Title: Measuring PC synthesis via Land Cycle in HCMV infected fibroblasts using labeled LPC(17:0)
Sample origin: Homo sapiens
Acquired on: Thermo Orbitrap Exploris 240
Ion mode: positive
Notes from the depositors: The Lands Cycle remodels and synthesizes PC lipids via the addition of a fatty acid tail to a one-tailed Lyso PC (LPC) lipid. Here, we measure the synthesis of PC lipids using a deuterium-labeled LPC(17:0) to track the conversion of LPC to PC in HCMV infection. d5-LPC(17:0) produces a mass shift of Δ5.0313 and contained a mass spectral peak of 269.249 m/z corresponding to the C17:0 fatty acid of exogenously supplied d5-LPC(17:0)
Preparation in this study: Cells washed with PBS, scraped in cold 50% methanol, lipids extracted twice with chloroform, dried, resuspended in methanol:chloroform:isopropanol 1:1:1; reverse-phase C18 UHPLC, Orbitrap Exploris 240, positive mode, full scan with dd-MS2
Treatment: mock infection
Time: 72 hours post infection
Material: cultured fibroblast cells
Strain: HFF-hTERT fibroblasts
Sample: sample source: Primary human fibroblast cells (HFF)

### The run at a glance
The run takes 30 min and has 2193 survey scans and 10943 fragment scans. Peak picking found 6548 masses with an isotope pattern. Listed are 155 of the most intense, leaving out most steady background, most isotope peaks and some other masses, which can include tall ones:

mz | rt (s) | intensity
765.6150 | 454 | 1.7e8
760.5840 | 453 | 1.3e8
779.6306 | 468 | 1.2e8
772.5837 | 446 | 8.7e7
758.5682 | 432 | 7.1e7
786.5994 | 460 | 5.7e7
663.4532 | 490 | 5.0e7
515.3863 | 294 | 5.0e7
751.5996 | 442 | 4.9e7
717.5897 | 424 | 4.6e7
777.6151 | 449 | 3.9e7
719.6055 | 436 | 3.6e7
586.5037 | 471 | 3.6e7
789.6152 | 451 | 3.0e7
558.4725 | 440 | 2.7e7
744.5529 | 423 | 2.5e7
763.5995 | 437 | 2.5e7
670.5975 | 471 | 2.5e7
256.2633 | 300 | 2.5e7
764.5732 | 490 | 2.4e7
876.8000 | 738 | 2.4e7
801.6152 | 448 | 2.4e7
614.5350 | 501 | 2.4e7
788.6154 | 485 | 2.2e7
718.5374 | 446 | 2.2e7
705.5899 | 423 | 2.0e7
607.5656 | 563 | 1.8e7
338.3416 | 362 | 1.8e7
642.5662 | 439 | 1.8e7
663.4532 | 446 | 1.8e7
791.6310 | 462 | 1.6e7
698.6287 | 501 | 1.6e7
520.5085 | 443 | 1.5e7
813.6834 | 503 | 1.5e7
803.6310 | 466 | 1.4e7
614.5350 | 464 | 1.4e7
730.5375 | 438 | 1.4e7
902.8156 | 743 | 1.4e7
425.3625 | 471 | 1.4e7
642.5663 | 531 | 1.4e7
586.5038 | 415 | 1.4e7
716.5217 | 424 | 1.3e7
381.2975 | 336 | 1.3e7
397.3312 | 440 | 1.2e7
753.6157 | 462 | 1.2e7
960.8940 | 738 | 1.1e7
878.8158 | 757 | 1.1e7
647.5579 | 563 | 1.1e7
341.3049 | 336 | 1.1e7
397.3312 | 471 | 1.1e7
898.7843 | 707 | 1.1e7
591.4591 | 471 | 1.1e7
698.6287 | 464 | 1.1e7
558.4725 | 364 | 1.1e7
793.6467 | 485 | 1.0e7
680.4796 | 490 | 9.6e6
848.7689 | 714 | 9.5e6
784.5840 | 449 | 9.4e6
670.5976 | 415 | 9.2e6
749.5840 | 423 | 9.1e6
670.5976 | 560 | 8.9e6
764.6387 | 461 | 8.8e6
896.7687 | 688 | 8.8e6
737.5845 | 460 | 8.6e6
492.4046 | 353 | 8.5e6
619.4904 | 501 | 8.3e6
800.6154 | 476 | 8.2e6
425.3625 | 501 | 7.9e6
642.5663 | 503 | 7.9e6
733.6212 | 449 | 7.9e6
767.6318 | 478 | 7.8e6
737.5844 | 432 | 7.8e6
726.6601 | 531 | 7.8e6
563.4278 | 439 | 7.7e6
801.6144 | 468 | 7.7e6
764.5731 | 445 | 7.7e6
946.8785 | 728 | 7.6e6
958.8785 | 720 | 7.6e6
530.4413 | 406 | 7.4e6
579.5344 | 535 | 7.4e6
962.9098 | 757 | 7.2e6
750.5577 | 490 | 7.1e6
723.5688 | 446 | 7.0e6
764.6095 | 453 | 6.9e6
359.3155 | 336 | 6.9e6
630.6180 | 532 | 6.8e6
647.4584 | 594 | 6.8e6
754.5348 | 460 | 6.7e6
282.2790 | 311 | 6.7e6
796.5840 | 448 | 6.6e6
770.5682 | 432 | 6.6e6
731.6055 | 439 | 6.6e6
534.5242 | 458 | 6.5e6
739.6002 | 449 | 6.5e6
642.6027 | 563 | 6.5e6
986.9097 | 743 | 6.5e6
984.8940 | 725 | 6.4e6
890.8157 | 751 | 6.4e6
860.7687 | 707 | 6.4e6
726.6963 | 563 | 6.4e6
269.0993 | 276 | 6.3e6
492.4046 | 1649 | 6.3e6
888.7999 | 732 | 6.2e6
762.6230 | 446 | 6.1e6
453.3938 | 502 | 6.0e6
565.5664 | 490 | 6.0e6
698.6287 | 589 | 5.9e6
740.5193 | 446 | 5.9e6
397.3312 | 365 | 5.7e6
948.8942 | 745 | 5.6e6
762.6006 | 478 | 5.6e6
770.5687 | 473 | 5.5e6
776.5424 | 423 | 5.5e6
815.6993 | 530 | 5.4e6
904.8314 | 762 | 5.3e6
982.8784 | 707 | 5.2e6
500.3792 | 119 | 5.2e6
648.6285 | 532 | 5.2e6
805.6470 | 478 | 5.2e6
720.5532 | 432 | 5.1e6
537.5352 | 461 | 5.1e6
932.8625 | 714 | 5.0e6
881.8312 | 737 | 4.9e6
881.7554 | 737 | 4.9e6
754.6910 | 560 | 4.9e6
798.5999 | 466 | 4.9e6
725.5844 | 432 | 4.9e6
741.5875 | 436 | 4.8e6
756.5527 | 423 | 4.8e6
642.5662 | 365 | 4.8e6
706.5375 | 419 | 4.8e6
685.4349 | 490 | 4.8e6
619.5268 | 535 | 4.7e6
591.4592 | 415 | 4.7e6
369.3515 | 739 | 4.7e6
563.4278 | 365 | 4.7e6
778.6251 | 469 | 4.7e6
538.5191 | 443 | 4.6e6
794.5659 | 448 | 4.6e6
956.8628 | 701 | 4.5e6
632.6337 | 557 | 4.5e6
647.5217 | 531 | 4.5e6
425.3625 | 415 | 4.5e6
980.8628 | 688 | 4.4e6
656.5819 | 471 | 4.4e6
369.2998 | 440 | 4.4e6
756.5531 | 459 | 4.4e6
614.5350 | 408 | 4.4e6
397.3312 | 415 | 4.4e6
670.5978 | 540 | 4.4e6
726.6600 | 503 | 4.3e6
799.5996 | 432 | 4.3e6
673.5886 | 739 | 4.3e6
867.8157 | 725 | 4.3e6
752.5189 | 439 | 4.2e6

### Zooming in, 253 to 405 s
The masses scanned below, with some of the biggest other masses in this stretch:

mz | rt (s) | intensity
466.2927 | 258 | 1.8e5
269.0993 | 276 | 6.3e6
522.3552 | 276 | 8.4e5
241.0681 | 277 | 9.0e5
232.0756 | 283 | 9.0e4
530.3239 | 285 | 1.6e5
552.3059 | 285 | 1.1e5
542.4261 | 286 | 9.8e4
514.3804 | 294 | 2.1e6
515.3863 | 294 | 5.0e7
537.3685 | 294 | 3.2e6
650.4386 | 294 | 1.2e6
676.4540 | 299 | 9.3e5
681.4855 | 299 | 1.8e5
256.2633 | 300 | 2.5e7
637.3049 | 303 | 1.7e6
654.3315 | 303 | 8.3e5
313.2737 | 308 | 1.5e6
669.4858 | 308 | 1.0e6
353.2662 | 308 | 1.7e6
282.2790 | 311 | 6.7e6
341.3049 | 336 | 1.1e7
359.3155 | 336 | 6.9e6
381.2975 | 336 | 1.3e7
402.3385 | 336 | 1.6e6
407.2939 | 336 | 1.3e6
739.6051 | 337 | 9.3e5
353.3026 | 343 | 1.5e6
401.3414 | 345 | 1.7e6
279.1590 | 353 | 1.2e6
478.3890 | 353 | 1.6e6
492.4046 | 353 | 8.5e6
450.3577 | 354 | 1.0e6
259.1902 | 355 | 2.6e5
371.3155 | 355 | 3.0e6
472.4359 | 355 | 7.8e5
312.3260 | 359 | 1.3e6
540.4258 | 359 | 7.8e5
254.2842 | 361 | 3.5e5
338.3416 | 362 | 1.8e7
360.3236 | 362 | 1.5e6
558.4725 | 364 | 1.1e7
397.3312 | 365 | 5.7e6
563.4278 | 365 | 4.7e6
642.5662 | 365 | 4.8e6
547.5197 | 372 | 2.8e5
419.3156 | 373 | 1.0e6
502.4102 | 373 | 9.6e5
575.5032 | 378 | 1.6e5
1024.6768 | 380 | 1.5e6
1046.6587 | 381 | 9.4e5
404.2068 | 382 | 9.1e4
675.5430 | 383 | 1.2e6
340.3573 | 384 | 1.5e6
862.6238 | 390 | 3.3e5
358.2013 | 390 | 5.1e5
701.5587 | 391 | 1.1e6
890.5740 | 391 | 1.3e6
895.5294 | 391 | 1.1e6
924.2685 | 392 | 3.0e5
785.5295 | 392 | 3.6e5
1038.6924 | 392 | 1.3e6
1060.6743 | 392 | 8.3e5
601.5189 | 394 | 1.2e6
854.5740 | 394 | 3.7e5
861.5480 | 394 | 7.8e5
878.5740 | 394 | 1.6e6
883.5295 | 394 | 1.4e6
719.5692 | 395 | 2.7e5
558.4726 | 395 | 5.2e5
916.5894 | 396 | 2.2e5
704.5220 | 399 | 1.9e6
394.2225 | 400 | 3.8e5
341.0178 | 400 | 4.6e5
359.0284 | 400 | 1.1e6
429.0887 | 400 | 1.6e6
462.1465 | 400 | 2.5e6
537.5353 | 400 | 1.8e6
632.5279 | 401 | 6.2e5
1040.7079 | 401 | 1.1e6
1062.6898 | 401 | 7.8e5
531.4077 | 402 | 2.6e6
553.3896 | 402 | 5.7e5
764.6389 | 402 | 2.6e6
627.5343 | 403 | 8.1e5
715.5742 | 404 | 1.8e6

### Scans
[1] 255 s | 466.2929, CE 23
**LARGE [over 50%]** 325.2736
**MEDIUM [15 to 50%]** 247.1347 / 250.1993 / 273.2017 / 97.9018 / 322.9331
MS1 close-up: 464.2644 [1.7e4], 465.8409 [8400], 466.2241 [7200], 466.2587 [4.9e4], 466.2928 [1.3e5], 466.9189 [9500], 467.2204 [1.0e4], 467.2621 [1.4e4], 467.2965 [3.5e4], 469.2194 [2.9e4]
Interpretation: [M+H]+ of LPE 17:1, C22H44NO7P (rule-based lipid annotation).
Peaks: m/z 325.2736 C20H37O3+ (loss of C2H8NO4P)

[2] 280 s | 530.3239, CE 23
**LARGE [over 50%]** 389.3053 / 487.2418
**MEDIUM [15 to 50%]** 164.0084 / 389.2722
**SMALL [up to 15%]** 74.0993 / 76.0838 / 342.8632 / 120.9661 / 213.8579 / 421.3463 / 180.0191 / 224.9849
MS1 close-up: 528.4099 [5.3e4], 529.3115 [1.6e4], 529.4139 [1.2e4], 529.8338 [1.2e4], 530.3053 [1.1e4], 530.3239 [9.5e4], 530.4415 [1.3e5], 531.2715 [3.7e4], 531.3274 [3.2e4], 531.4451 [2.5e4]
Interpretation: Likely the lipid LPE 22:4 (C27H48NO7P, [M+H]+). The spectrum may be mixed.

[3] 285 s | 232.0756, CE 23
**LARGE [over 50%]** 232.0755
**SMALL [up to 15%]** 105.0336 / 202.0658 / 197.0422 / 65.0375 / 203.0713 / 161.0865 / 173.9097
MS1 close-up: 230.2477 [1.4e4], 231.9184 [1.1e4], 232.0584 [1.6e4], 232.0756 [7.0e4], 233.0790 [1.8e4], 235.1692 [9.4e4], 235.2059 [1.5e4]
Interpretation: Ion formula probably C16H10NO+.
Peaks: m/z 232.0755 C16H10NO+ precursor | m/z 202.0658 C15H8N+ (loss of CH2O) | m/z 105.0336 C7H5O+ (loss of C9H5N)

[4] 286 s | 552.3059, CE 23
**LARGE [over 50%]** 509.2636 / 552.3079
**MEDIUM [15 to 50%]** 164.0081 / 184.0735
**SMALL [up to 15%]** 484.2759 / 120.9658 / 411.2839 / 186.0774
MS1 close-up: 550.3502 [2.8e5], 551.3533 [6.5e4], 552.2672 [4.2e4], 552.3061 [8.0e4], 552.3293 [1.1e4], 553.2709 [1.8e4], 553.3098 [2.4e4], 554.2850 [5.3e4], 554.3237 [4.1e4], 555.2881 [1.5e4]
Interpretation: Comes out with scan 2, and the two masses fit one molecule, C27H48NO7P, as [M+H]+ there and [M+Na]+ here. So this ion is probably C27H48NNaO7P+.
Peaks: m/z 552.3079 C27H48NNaO7P+ precursor | m/z 509.2636 C25H43NaO7P+ (loss of C2H5N) | m/z 164.0081 C2H8NNaO4P+

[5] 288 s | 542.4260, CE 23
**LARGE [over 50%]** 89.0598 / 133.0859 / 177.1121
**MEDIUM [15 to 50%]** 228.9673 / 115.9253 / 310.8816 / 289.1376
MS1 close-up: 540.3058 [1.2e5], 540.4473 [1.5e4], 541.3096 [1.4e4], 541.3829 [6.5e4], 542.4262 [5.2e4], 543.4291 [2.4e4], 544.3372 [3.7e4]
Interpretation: Ion formula probably C27H60NO9+.
Peaks: m/z 177.1121 C8H17O4+ | m/z 133.0859 C6H13O3+ | m/z 89.0598 C4H9O2+
Chance of each structure for C27H56O9 [M+NH4]+: CCCCCCCCCCCOCCOCCOCCOCCOCCOCCOCCOCCO, p=20% | none of these, p=80%

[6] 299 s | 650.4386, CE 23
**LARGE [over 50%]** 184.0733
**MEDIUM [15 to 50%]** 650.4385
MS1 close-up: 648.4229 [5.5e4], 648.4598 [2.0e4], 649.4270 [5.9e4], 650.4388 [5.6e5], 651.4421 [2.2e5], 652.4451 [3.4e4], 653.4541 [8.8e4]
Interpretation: Ion formula C33H65NO9P+; adduct and structure open. Likely class: Glycerophospholipids.
Peaks: m/z 650.4385 C33H65NO9P+ precursor | m/z 184.0733 C5H15NO4P+

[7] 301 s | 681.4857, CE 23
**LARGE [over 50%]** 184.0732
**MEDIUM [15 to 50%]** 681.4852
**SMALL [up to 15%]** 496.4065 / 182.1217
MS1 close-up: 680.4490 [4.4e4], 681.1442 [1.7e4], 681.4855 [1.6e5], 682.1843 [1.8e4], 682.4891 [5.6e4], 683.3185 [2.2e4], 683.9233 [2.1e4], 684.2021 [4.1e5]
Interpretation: Tentative formulas, best first: C39H70O7P+, score 0.33.

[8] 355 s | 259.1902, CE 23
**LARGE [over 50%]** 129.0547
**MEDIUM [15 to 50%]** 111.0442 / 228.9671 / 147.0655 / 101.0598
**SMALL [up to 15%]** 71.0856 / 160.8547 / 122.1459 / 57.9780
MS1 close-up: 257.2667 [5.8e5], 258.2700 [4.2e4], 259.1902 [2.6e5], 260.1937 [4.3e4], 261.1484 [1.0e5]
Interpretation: C14H27O4+; most likely C14H26O4 as [M+H]+. No structure assigned.
Peaks: m/z 147.0655 C6H11O4+ (loss of C8H16) | m/z 129.0547 C6H9O3+ (loss of C8H18O) | m/z 111.0442 C6H7O2+ | m/z 101.0598 C5H9O2+ (loss of C9H18O2) | m/z 71.0856 C5H11+ (loss of C9H16O4)
Chance of each structure for C14H26O4 [M+H]+: Diisobutyl adipate, CC(C)COC(=O)CCCCC(=O)OCC(C)C, p=29% | dibutyladipate, CCCCOC(=O)CCCCC(=O)OCCCC, p=7% | Mono(2-ethylhexyl) adipate, CCCCC(CC)COC(=O)CCCCC(=O)O, p=5% | none of these, p=59%

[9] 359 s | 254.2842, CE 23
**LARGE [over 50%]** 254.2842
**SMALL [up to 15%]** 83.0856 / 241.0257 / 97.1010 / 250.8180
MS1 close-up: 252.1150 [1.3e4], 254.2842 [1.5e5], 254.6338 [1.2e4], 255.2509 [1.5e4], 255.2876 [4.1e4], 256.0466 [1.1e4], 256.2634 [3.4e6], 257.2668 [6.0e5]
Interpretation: Ion formula C17H36N+; adduct and structure open.
Peaks: m/z 254.2842 C17H36N+ precursor | m/z 97.1010 C7H13+ (loss of C10H23N) | m/z 83.0856 C6H11+ (loss of C11H25N)
Chance of each structure: Solenopsin, CCCCCCCCCCCC1CCCC(C)N1 as [M+H]+, p=29% | heptadec-5-en-1-amine, CCCCCCCCCCCC=CCCCCN as [M+H]+, p=6% | 1-desoxymethylsphinganine (m17:0), CCCCCCCCCCCCCCCC(O)CN as [M+H-H2O]+, p=4% | none of these, p=61%

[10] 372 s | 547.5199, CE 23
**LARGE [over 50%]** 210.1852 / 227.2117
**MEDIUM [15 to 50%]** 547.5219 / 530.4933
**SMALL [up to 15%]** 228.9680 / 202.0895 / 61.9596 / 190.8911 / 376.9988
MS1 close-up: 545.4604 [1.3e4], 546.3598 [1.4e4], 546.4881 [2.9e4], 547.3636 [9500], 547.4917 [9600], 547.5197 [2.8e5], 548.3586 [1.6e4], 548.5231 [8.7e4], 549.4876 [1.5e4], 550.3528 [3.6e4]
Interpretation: Level 4: C35H67N2O2+.
Peaks: m/z 547.5219 C35H67N2O2+ precursor | m/z 530.4933 C35H64NO2+ (loss of NH3) | m/z 227.2117 C13H27N2O+ | m/z 210.1852 C13H24NO+

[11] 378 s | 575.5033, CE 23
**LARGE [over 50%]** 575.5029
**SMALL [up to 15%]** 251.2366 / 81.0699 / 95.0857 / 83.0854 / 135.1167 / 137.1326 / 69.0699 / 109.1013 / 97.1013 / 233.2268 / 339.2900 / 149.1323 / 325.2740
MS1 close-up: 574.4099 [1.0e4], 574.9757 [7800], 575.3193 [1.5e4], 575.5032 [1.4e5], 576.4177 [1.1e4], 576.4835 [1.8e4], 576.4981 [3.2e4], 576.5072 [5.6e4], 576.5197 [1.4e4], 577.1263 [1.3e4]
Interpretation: Ion formula probably C37H67O4+.
Peaks: m/z 575.5029 C37H67O4+ precursor | m/z 339.2900 C21H39O3+ | m/z 325.2740 C20H37O3+ | m/z 251.2366 C17H31O+ | m/z 233.2268 C17H29+ | m/z 149.1323 C11H17+ | m/z 137.1326 C10H17+ | m/z 135.1167 C10H15+ | m/z 109.1013 C8H13+ | m/z 97.1013 C7H13+ | m/z 95.0857 C7H11+ | m/z 83.0854 C6H11+ | m/z 81.0699 C6H9+ | m/z 69.0699 C5H9+

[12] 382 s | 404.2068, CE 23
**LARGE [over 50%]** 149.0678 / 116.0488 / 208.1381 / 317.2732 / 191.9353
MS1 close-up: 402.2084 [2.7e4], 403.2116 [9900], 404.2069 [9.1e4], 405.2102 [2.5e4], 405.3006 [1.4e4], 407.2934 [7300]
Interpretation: Ion formula probably C22H30NO6+. Some main peaks are unassigned, so the spectrum may be mixed.

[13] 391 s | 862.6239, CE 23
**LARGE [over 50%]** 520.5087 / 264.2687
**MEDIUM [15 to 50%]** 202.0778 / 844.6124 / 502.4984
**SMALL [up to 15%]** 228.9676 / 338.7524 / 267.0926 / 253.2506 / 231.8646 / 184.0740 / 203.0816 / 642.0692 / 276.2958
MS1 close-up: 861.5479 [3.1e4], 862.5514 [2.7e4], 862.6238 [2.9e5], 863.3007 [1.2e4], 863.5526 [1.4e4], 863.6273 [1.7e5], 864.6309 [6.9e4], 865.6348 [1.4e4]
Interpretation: C46H88NO13+; most likely C46H87NO13 as [M+H]+. No structure assigned.
Peaks: m/z 844.6124 C46H86NO12+ (loss of H2O) | m/z 520.5087 C34H66NO2+ | m/z 502.4984 C34H64NO+ | m/z 264.2687 C18H34N+ | m/z 202.0778 C16H10+•

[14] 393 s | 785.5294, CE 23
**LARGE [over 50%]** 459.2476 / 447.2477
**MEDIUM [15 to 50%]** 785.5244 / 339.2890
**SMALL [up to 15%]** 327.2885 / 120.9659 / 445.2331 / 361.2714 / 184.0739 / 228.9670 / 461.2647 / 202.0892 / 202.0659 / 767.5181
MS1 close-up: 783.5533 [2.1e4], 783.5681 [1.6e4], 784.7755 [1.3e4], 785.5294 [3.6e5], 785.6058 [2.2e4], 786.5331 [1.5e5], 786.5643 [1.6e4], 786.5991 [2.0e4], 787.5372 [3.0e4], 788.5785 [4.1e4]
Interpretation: Ion formula probably C41H79NaO10P+.
Peaks: m/z 785.5244 C41H79NaO10P+ precursor | m/z 459.2476 C21H41NaO7P+ | m/z 447.2477 C20H41NaO7P+ | m/z 445.2331 C20H39NaO7P+ | m/z 361.2714 C21H38NaO3+ | m/z 339.2890 C21H39O3+ | m/z 327.2885 C20H39O3+

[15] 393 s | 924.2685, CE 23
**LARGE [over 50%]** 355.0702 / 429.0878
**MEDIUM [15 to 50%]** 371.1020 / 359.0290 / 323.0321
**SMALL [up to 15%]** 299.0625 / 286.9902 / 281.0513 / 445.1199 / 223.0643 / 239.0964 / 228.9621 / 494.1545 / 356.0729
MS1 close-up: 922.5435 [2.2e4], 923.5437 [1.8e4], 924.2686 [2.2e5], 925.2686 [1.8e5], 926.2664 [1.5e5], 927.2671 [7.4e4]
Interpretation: Reads as siloxane background ion.

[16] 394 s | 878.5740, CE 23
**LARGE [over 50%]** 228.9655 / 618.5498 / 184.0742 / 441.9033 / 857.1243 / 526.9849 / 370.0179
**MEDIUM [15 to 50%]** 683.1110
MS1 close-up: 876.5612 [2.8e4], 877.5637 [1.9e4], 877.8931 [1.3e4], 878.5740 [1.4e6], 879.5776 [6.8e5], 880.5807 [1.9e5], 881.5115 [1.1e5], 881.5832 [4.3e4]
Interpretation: Ion formula probably C45H85NO13P+. This ion alone may not settle the call. Some main peaks are unassigned, so the spectrum may be mixed.

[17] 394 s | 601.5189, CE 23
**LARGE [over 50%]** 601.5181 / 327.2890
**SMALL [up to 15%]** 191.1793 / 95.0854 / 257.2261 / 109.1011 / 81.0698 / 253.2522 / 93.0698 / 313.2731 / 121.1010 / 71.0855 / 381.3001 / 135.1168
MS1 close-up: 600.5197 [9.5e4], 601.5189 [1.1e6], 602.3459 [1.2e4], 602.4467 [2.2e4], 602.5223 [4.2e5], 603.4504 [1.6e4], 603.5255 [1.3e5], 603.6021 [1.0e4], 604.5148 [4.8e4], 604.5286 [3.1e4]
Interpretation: Ion formula probably C39H69O4+.
Peaks: m/z 601.5181 C39H69O4+ precursor | m/z 381.3001 C23H41O4+ | m/z 327.2890 C20H39O3+ | m/z 313.2731 C19H37O3+ | m/z 257.2261 C19H29+ | m/z 253.2522 C17H33O+ | m/z 191.1793 C14H23+ | m/z 135.1168 C10H15+ | m/z 121.1010 C9H13+ | m/z 109.1011 C8H13+ | m/z 95.0854 C7H11+ | m/z 93.0698 C7H9+ | m/z 81.0698 C6H9+ | m/z 71.0855 C5H11+

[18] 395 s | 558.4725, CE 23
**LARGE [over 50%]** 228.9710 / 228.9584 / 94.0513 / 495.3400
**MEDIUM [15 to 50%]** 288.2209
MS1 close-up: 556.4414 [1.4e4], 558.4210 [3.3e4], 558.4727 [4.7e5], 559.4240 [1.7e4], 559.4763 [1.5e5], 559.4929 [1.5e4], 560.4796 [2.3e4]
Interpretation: Ion formula probably C32H64NO6+. This scan alone may not settle the call. Some main peaks are unassigned, so the spectrum may be mixed.

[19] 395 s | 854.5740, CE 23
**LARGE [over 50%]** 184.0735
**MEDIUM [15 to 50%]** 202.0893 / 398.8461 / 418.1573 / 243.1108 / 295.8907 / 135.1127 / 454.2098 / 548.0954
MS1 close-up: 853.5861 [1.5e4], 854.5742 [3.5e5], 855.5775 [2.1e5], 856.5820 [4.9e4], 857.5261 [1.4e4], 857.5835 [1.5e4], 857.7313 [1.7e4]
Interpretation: Ion formula probably C43H85NO13P+.

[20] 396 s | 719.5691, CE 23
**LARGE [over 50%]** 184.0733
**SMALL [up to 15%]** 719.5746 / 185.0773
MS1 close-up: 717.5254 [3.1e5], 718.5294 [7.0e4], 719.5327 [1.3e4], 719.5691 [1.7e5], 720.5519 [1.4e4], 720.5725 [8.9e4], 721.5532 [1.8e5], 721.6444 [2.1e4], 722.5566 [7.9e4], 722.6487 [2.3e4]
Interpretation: Likely the lipid SM 34:1;O3 (C39H79N2O7P, [M+H]+).
Peaks: m/z 719.5746 C39H80N2O7P+ precursor | m/z 184.0733 C5H15NO4P+

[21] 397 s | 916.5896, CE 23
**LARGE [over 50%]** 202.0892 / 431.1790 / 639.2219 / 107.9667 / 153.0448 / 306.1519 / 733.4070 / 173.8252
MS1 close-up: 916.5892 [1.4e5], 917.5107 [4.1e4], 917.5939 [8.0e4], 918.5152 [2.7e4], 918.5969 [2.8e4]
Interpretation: Ion formula probably C48H87NO13P+. This ion alone may not settle the call. Some main peaks are unassigned, so the spectrum may be mixed.

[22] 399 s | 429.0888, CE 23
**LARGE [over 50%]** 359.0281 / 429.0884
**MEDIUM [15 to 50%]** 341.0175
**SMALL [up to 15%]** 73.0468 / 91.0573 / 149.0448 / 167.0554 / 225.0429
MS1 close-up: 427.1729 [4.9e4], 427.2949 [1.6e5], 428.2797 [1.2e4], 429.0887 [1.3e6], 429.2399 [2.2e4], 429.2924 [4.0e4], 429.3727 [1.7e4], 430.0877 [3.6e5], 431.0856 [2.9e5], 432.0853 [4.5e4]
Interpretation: Reads as siloxane background ion.

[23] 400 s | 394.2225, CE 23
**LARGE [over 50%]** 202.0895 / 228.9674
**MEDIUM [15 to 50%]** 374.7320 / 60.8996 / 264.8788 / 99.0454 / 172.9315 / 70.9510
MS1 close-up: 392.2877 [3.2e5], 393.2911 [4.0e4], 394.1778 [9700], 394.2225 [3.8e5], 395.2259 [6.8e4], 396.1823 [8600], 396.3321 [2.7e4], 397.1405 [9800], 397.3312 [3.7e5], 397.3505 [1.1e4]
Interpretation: Ion formula probably C21H32NO6+. This scan alone may not settle the call.

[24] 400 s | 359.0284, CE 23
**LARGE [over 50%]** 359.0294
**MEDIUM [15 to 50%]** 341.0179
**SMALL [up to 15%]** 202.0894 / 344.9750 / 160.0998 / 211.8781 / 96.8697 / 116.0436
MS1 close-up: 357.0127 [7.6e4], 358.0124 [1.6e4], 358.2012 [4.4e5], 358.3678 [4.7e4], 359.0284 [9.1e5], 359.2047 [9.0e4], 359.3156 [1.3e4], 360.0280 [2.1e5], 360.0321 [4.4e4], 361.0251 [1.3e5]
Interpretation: Reads as siloxane background ion.

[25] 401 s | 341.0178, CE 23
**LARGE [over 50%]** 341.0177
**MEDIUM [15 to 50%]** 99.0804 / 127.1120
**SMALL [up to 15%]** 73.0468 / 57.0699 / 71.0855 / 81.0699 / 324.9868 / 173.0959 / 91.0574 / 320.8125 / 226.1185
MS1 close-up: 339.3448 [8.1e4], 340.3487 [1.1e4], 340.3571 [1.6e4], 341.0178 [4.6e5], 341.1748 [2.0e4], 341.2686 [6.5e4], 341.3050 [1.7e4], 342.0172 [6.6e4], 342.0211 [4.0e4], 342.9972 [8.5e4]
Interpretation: Unknown.

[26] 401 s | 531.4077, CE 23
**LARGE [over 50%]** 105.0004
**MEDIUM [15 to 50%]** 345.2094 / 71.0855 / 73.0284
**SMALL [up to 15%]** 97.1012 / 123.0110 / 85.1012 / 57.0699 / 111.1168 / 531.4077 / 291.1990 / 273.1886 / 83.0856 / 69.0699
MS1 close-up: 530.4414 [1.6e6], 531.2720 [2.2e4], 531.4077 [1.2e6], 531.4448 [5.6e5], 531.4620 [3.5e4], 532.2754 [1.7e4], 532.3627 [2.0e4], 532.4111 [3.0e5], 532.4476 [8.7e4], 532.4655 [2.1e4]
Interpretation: C30H58O5S, [M+H]+, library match (level 2). SMILES CCCCCCCCCCCCOC(=O)CCSCCC(=O)OCCCCCCC(O)CCCCC Chain isomers are possible.
Peaks: m/z 531.4077 C30H59O5S+ precursor | m/z 345.2094 C18H33O4S+ (loss of C12H26O) | m/z 291.1990 C15H31O3S+ | m/z 273.1886 C15H29O2S+ | m/z 123.0110 C3H7O3S+ | m/z 111.1168 C8H15+ | m/z 105.0004 C3H5O2S+ | m/z 97.1012 C7H13+ | m/z 85.1012 C6H13+ | m/z 83.0856 C6H11+ | m/z 73.0284 C3H5O2+ | m/z 71.0855 C5H11+

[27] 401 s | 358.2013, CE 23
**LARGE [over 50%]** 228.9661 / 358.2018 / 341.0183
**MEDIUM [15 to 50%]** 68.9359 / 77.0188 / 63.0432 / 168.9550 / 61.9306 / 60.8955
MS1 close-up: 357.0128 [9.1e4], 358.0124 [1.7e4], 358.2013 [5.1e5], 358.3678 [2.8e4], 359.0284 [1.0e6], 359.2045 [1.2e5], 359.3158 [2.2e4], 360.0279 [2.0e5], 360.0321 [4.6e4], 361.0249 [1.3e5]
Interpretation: Ion formula probably C21H28NO4+. This scan alone may not settle the call.

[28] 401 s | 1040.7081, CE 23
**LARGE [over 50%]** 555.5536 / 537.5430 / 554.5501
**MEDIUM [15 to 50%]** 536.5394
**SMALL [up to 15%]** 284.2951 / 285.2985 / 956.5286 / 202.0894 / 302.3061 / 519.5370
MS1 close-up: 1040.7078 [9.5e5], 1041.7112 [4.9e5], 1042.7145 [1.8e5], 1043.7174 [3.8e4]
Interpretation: Ion formula C53H102NO18+; adduct and structure open. Some main peaks are unassigned, so the spectrum may be mixed.

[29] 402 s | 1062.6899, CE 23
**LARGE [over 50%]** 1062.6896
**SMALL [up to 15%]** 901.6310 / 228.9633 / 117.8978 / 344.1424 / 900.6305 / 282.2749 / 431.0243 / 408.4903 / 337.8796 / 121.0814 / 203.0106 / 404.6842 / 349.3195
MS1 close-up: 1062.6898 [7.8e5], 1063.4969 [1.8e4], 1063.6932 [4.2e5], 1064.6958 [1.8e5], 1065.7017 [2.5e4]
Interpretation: Ion formula C53H101NNaO18+; adduct and structure open. This ion alone may not settle the call.

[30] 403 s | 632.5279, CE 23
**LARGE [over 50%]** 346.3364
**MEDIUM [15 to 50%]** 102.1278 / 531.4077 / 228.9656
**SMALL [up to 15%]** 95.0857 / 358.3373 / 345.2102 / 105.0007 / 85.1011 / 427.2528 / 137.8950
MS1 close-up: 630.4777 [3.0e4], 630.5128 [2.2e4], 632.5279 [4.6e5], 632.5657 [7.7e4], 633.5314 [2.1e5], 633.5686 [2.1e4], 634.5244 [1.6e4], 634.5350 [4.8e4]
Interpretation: Unassigned.

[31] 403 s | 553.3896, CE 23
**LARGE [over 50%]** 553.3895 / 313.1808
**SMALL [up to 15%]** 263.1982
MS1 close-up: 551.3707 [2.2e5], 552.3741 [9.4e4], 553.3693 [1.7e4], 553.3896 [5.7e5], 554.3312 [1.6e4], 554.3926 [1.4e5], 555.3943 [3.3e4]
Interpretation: Elutes with scan 26, and together they fit one molecule, C30H58O5S, as [M+H]+ there and [M+Na]+ here. [M+Na]+ of C30H58O5S; probably CCCCCCCCCCCCOC(=O)CCSCCC(=O)OCCCCCCC(O)CCCCC or a near isomer. This ion alone may not settle the call.
Peaks: m/z 553.3895 C30H58NaO5S+ precursor | m/z 313.1808 C15H30NaO3S+ | m/z 263.1982 C15H28NaO2+

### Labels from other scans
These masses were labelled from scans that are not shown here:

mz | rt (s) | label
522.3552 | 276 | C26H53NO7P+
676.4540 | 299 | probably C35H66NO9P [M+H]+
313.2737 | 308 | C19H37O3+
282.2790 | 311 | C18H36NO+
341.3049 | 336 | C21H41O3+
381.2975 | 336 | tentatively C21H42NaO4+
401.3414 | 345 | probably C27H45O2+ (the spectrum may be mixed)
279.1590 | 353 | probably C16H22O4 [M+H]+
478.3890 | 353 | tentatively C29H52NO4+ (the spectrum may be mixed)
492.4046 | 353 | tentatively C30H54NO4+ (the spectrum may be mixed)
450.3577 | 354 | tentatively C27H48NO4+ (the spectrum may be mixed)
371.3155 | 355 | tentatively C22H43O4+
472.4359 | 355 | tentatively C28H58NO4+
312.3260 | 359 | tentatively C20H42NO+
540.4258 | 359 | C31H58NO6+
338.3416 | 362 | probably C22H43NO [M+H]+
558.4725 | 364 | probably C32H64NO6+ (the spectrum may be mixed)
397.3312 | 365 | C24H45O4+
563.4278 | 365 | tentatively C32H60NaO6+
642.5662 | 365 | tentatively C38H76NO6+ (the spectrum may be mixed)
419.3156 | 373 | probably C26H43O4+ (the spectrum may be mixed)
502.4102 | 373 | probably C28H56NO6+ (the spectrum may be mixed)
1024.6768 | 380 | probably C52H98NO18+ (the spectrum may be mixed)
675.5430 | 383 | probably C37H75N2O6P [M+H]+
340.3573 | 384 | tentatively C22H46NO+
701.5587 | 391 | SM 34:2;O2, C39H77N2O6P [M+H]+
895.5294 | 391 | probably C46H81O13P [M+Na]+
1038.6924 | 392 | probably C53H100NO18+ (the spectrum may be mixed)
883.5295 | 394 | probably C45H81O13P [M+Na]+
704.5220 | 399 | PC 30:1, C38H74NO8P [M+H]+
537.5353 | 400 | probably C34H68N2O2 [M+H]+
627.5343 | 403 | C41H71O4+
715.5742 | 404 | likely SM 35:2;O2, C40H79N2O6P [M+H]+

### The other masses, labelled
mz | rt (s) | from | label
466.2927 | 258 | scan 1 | LPE 17:1, C22H44NO7P [M+H]+
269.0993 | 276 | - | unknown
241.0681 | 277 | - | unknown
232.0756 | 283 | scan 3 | tentatively C16H10NO+
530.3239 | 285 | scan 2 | likely LPE 22:4, C27H48NO7P [M+H]+ (the spectrum may be mixed)
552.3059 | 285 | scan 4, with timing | probably [M+Na]+ of the molecule that gives 530.3239 (likely LPE 22:4)
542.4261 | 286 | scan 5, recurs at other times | tentatively C27H60NO9+ (perhaps background, or a peak's tail)
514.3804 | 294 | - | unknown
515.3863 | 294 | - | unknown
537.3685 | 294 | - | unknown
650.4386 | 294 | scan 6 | C33H65NO9P+
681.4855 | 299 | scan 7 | unknown
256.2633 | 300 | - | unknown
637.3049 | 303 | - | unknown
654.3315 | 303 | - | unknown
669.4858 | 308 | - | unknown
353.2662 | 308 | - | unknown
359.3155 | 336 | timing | probably [M+H]+ of the molecule that gives 381.2975 (tentatively C21H42O4)
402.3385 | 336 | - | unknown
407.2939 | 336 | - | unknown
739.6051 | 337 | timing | probably [2M+Na]+ of the molecule that gives 381.2975 (tentatively C21H42O4)
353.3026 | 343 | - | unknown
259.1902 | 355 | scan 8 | probably C14H26O4 [M+H]+
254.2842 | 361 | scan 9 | C17H36N+
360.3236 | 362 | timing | probably [M+Na]+ of the molecule that gives 338.3416 (C22H43NO)
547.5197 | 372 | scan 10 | C35H67N2O2+
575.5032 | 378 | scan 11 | tentatively C37H67O4+
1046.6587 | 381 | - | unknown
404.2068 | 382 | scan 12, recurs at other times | tentatively C22H30NO6+ (the spectrum may be mixed) (perhaps background, or a peak's tail)
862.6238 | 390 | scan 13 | probably C46H87NO13 [M+H]+
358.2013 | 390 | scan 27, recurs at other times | tentatively C21H28NO4+ (perhaps background, or a peak's tail)
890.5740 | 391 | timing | probably [M+NH4]+ of the molecule that gives 895.5294 (C46H81O13P)
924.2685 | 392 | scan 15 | probably a siloxane background ion
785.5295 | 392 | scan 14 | tentatively C41H79NaO10P+
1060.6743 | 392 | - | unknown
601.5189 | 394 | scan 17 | tentatively C39H69O4+
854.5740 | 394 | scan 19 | tentatively C43H85NO13P+
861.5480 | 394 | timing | probably [M+H]+ of the molecule that gives 883.5295 (C45H81O13P)
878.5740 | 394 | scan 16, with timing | probably [M+NH4]+ of the molecule that gives 883.5295 (C45H81O13P)
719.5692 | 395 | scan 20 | likely SM 34:1;O3, C39H79N2O7P [M+H]+
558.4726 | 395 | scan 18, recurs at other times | tentatively C32H64NO6+ (the spectrum may be mixed) (perhaps background, or a peak's tail)
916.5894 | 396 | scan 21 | tentatively C48H87NO13P+ (the spectrum may be mixed)
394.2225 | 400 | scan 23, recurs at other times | tentatively C21H32NO6+ (perhaps background, or a peak's tail)
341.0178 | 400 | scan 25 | unknown
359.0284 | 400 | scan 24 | probably a siloxane background ion
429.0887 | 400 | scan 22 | probably a siloxane background ion
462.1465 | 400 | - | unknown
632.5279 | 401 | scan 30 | unknown
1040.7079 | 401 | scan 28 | probably C53H102NO18+ (the spectrum may be mixed)
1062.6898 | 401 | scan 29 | probably C53H101NNaO18+
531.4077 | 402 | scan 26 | putatively CCCCCCCCCCCCOC(=O)CCSCCC(=O)OCCCCCCC(O)CCCCC or an isomer, C30H58O5S [M+H]+, usually a lab contaminant
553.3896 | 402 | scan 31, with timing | probably [M+Na]+ of the molecule that gives 531.4077 (putatively CCCCCCCCCCCCOC(=O)CCSCCC(=O)OCCCCCCC(O)CCCCC or an isomer), usually a lab contaminant
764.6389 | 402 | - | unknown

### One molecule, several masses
- At 285 s, 2 masses probably come from one molecule, likely LPE 22:4 (C27H48NO7P): 530.3239 [M+H]+ and 552.3059 [M+Na]+.
- At 336 s, 3 masses probably come from one molecule, C21H42O4: 381.2975 [M+Na]+, 359.3155 [M+H]+ and 739.6051 [2M+Na]+.
- At 362 s, 2 masses probably come from one molecule, C22H43NO: 338.3416 [M+H]+ and 360.3236 [M+Na]+.
- At 391 s, 2 masses probably come from one molecule, C46H81O13P: 895.5294 [M+Na]+ and 890.5740 [M+NH4]+.
- At 394 s, 3 masses probably come from one molecule, C45H81O13P: 883.5295 [M+Na]+, 861.5480 [M+H]+ and 878.5740 [M+NH4]+.
- At 402 s, 2 masses probably come from one molecule, putatively CCCCCCCCCCCCOC(=O)CCSCCC(=O)OCCCCCCC(O)CCCCC or an isomer (C30H58O5S), usually a lab contaminant: 531.4077 [M+H]+ and 553.3896 [M+Na]+.